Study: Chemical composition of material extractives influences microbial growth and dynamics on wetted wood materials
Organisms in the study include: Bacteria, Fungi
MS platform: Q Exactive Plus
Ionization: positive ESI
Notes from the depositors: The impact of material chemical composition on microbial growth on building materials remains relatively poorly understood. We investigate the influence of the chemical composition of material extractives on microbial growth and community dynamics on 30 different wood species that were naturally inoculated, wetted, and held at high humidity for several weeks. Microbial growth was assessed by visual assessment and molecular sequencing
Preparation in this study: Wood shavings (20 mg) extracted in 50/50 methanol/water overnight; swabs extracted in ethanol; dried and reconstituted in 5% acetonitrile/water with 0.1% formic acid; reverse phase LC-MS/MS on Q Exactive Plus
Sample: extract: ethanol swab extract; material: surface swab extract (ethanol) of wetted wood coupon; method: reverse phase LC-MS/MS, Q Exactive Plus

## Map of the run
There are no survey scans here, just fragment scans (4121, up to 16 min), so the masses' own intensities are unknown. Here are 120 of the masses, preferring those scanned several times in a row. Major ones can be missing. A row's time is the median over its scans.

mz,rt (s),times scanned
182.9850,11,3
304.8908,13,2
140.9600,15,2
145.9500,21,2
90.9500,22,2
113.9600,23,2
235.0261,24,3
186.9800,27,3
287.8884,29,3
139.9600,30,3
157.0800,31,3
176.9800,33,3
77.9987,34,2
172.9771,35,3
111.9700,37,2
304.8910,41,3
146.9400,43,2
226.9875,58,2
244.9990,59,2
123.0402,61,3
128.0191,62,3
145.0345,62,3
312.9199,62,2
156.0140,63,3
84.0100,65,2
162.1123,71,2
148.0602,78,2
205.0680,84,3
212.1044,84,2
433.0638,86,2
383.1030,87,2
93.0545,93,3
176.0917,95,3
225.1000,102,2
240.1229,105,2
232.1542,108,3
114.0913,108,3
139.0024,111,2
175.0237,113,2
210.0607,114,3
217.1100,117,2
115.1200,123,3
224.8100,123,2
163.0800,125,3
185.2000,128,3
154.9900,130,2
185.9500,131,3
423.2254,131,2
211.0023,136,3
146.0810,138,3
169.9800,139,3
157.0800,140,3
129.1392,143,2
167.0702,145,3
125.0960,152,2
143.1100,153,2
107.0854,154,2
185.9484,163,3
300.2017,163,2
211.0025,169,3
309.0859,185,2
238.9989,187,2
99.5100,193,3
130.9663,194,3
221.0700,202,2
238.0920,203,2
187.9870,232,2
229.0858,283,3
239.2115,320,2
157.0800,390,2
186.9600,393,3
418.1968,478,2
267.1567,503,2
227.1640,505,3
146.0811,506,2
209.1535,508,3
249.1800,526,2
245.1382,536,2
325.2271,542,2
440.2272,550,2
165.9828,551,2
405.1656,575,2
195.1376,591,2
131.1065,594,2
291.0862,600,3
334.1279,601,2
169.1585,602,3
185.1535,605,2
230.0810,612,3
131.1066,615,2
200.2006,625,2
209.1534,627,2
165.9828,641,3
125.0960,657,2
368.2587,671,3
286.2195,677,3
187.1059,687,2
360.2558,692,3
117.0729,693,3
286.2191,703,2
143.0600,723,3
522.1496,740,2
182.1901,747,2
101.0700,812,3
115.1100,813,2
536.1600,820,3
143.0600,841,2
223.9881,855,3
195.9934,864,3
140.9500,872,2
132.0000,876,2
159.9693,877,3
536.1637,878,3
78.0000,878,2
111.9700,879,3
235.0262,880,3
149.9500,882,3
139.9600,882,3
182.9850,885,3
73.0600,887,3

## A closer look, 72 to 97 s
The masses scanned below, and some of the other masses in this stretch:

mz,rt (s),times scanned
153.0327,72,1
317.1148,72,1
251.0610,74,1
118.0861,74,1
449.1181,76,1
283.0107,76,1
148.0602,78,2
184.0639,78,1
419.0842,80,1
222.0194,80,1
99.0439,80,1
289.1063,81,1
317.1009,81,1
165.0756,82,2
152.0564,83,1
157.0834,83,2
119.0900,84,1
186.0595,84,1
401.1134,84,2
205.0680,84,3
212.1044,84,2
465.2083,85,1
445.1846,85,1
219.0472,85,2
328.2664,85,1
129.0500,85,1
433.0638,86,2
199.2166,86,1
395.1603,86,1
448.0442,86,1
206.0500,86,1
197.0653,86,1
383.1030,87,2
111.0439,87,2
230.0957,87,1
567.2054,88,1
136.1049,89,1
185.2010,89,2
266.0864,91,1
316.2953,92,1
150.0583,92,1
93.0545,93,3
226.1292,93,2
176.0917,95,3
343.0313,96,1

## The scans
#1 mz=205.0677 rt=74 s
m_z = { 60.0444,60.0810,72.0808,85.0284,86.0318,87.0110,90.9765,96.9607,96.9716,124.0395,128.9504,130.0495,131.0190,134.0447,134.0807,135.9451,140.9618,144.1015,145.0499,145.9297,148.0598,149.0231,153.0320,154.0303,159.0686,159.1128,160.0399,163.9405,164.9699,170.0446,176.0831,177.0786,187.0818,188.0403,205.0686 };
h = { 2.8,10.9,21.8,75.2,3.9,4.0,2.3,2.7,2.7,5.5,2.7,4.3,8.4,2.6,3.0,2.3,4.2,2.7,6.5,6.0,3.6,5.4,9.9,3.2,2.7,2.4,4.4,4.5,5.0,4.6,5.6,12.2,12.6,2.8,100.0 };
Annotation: Best ion formula, uncertain: C6H14NaO6+. A better scan would help confirm this.

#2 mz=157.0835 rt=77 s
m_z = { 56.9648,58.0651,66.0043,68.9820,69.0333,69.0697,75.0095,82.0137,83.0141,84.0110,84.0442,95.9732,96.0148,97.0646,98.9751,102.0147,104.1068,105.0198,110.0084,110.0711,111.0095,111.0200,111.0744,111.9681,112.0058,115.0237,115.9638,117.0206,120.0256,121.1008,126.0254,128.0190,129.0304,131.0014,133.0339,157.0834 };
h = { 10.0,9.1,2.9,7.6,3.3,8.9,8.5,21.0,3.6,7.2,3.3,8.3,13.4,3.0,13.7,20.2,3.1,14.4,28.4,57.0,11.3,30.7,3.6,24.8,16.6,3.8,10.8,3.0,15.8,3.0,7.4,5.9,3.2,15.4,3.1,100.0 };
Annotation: Best ion formula, uncertain: C6H14NaO3+. A better scan would help confirm this. Some main peaks are unassigned, so the spectrum may be mixed.

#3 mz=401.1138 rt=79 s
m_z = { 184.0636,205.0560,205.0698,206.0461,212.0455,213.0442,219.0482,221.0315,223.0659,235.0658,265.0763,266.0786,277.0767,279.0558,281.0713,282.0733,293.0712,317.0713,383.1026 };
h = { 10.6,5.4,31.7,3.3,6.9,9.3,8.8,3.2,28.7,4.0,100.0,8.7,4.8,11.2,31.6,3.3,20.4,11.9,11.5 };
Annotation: Neutral losses: H2O to 383.1026. Candidate ion formulas, none certain: C15H21N4O7S+, score 0.27. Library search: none.

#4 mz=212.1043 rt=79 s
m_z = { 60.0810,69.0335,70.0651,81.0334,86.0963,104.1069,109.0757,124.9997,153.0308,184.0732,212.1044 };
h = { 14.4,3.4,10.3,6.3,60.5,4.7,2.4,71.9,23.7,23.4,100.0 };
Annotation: Likely 2-[ethoxy(hydroxy)phosphoryl]oxyethyl-trimethylazanium, CCOP(=O)(O)OCC[N+](C)(C)C (C7H19NO4P, [M]+). Estimated probability 0.78.
Fragment ions:
60.0810 C3H10N+ protonated trimethylamine
69.0335 C4H5O+
70.0651 C4H8N+
81.0334 C5H5O+
86.0963 C5H12N+ (C2H7O4P lost)
104.1069 C5H14NO+ choline
124.9997 C2H6O4P+ (C5H13N lost)
153.0308 C4H10O4P+ (piece *CCOP(=O)(O)OCC)
184.0732 C5H15NO4P+ phosphocholine head group
212.1044 precursor
Structure candidates for C7H19NO4P [M]+, most likely first:
2-[ethoxy(hydroxy)phosphoryl]oxyethyl-trimethylazanium, CCOP(=O)(O)OCC[N+](C)(C)C, p=78%
not listed, p=22%

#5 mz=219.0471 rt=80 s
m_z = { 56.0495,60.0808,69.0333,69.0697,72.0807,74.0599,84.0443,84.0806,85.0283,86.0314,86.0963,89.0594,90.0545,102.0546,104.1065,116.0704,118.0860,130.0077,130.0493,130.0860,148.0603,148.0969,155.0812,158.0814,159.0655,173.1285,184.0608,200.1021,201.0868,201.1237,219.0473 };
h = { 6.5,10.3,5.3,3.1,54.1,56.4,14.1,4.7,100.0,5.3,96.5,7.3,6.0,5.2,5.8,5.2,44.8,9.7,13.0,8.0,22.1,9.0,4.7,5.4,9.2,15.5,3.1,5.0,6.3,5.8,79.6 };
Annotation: Low-mass fragments fit 89.0594 C4H9O2+, 56.0495 C3H6N+. Formula: undetermined. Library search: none.

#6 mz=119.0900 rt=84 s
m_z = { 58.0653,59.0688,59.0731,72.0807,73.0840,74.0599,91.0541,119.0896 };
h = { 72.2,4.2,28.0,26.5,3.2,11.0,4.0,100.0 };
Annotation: Formula: undetermined. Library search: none.

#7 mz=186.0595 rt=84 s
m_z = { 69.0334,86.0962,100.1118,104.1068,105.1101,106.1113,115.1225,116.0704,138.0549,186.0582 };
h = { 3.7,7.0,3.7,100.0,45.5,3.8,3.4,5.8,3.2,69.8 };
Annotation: Low-mass fragments fit 116.0704 C5H10NO2+. Formula: undetermined. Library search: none.

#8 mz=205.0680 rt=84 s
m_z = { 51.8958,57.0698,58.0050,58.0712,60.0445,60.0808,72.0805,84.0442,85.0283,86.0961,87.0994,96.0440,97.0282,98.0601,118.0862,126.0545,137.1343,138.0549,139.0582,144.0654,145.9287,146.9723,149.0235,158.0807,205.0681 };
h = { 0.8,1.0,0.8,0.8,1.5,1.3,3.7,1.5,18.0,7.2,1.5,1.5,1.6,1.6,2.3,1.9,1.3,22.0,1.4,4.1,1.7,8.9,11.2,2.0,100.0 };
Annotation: Low-mass fragments fit 60.0445 C2H6NO+. Formula: undetermined. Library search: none.

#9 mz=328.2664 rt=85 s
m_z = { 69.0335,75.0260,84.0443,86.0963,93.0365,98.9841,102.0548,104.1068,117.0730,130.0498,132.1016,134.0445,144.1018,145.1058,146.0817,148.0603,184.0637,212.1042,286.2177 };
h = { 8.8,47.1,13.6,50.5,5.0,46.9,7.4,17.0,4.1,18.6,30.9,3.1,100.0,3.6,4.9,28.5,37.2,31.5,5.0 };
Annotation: Low-mass fragments fit 104.1068 C5H14NO+, 102.0548 C4H8NO2+, 86.0963 C5H12N+. Often a marker: 104.1068 (choline), 86.0963 (leucine or isoleucine immonium); isomers are possible. Formula: undetermined. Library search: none.

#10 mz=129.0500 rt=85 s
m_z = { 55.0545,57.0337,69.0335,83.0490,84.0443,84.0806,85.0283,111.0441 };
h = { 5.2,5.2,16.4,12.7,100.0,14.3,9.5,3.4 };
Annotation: Low-mass fragments fit 55.0545 C4H7+. Formula: undetermined. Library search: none.

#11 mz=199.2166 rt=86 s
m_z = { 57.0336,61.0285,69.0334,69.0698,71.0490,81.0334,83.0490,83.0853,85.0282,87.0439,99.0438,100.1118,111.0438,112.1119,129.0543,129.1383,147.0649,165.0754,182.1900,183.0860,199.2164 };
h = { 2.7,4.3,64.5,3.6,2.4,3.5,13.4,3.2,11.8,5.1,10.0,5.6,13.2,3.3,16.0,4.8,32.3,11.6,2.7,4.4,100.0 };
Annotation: Best ion formula, uncertain: C12H27N2+. Some main peaks are unassigned, so the spectrum may be mixed.

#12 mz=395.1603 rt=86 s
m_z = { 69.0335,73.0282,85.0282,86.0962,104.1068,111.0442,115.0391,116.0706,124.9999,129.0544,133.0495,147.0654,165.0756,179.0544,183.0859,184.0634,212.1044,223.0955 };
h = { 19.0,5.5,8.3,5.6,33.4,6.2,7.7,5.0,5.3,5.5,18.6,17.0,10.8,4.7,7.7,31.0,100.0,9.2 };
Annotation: Low-mass fragments fit 104.1068 C5H14NO+, 86.0962 C5H12N+, 73.0282 C3H5O2+. Often a marker: 104.1068 (choline); isomers are possible. Formula: undetermined. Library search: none.

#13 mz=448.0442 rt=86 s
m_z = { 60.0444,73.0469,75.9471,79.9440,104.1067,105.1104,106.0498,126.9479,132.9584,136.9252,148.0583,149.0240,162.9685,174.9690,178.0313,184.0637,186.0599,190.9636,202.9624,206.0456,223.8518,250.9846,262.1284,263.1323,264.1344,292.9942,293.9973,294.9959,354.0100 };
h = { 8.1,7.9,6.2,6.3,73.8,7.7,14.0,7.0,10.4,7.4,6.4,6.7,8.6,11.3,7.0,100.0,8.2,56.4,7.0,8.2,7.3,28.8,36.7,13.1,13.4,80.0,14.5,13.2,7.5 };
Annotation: Low-mass fragments fit 104.1067 C5H14NO+, 60.0444 C2H6NO+. Often a marker: 104.1067 (choline); isomers are possible. Formula: undetermined. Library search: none.

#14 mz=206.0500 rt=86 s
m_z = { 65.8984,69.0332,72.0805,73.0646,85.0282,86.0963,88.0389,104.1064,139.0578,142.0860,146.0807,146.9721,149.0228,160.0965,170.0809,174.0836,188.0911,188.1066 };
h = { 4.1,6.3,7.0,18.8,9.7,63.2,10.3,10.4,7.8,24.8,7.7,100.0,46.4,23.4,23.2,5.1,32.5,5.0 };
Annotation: Low-mass fragments fit 146.0807 C6H12NO3+, 88.0389 C3H6NO2+, 86.0963 C5H12N+, 72.0805 C4H10N+. Often a marker: 86.0963 (leucine or isoleucine immonium); isomers are possible. Formula: undetermined. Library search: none.

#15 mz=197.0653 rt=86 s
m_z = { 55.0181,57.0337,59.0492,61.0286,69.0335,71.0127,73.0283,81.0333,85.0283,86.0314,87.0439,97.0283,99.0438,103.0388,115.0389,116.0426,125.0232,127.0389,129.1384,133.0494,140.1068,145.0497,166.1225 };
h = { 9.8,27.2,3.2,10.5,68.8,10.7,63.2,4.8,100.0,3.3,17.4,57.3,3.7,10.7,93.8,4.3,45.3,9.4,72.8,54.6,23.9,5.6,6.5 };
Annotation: [M+H]+ of C6H12O7; probably Gluconic acid, O=C(O)C(O)C(O)C(O)C(O)CO or a near isomer. Estimated probability 0.81. Class: Organooxygen compounds.
Fragment ions:
55.0181 C3H3O+
57.0337 C3H5O+ (C3H8O6 lost)
61.0286 C2H5O2+ (C4H8O5 lost)
69.0335 C4H5O+
71.0127 C3H3O2+
73.0283 C3H5O2+ (C3H8O5 lost)
81.0333 C5H5O+
85.0283 C4H5O2+
87.0439 C4H7O2+ (C2H6O5 lost)
97.0283 C5H5O2+
103.0388 C4H7O3+ (C2H6O4 lost)
115.0389 C5H7O3+
125.0232 C6H5O3+
133.0494 C5H9O4+ (CH2O2 + H2O lost)

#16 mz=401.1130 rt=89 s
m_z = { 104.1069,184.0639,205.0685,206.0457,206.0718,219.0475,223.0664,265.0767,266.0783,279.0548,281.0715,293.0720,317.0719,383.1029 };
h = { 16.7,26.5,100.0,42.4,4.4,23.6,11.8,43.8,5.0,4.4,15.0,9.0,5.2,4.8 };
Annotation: Low-mass fragments fit 104.1069 C5H14NO+. Often a marker: 104.1069 (choline); isomers are possible. Candidate ion formulas, none certain: C15H21N4O7S+, score 0.34. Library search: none.

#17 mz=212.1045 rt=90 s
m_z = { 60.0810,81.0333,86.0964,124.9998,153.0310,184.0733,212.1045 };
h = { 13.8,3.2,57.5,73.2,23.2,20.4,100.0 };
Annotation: Likely 2-[ethoxy(hydroxy)phosphoryl]oxyethyl-trimethylazanium, CCOP(=O)(O)OCC[N+](C)(C)C (C7H19NO4P, [M]+). Estimated probability 0.79.
Fragment ions:
60.0810 C3H10N+ protonated trimethylamine
81.0333 C5H5O+
86.0964 C5H12N+ (C2H7O4P lost)
124.9998 C2H6O4P+ (C5H13N lost)
153.0310 C4H10O4P+ (piece *CCOP(=O)(O)OCC)
184.0733 C5H15NO4P+ phosphocholine head group
212.1045 precursor
Structure candidates for C7H19NO4P [M]+, most likely first:
2-[ethoxy(hydroxy)phosphoryl]oxyethyl-trimethylazanium, CCOP(=O)(O)OCC[N+](C)(C)C, p=79%
not listed, p=21%

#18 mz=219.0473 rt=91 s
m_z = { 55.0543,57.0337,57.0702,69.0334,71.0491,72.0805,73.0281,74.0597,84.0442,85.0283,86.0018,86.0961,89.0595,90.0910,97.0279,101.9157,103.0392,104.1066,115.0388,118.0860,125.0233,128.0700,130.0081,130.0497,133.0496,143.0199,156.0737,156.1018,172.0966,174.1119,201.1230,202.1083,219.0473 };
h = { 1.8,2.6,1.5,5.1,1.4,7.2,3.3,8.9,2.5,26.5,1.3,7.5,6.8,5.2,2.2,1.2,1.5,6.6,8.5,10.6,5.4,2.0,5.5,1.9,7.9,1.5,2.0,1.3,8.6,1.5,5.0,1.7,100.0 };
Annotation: Elutes with scan 15, and together they fit one molecule, C6H12O7, as [M+H]+ there and [M+Na]+ here. Without that clue: Low-mass fragments fit 89.0595 C4H9O2+, 73.0281 C3H5O2+, 57.0337 C3H5O+, 55.0543 C4H7+. Often a marker: 89.0595 (polyethylene glycol unit); isomers are possible. Formula: undetermined. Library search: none.

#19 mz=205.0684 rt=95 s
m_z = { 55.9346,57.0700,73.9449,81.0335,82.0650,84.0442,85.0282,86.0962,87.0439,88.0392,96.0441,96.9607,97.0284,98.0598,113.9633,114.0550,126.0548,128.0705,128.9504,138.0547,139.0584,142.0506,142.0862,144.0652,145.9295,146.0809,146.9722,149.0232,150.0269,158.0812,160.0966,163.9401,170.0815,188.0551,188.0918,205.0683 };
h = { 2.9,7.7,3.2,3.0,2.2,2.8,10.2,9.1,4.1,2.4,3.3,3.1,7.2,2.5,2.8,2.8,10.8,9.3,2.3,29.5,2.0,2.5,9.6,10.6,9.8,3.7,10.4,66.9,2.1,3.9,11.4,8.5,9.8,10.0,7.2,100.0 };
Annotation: Low-mass fragments fit 87.0439 C4H7O2+, 57.0700 C4H9+. Formula: undetermined. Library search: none.

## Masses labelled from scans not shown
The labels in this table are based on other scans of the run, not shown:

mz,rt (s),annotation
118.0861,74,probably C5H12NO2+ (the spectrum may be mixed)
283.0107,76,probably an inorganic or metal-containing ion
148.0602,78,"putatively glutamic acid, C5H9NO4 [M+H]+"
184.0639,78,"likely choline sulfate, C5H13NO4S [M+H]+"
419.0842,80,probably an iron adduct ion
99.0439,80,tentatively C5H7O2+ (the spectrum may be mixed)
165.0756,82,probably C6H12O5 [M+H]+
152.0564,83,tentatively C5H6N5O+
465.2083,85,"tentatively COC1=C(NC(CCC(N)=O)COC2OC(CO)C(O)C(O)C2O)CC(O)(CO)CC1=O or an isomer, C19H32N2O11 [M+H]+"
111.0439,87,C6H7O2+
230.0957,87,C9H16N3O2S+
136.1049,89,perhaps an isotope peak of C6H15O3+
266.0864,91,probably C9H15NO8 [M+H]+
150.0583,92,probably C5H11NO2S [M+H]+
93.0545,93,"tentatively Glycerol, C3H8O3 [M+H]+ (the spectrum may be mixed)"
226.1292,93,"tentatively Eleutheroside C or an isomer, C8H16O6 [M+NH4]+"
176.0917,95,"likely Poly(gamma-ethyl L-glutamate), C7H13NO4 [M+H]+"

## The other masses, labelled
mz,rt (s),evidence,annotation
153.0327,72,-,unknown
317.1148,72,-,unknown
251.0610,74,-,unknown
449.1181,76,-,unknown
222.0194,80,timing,probably [M+K]+ of the molecule that gives 184.0639 (likely choline sulfate)
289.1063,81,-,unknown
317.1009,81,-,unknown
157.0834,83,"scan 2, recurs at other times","tentatively C6H14NaO3+ (the spectrum may be mixed) (perhaps background, or a peak's tail)"
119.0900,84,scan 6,unknown
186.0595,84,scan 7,unknown
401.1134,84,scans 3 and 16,unknown
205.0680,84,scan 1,tentatively C6H14NaO6+
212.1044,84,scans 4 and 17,"likely 2-[ethoxy(hydroxy)phosphoryl]oxyethyl-trimethylazanium, C7H19NO4P [M]+"
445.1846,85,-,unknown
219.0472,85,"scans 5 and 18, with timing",probably [M+Na]+ of the molecule that gives 197.0653 (likely Gluconic acid or an isomer)
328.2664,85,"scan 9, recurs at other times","unknown (perhaps background, or a peak's tail)"
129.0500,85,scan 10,unknown
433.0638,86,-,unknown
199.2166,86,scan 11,tentatively C12H27N2+ (the spectrum may be mixed)
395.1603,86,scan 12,unknown
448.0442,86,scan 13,unknown
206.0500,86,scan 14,unknown
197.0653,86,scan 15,"likely Gluconic acid or an isomer, C6H12O7 [M+H]+"
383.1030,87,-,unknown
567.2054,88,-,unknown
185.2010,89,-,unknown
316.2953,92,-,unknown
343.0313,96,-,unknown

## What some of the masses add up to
- At 78 s, 2 masses probably come from one molecule, likely choline sulfate (C5H13NO4S): 184.0639 [M+H]+ and 222.0194 [M+K]+.
- At 86 s, 2 masses probably come from one molecule, likely Gluconic acid or an isomer (C6H12O7): 197.0653 [M+H]+ and 219.0472 [M+Na]+.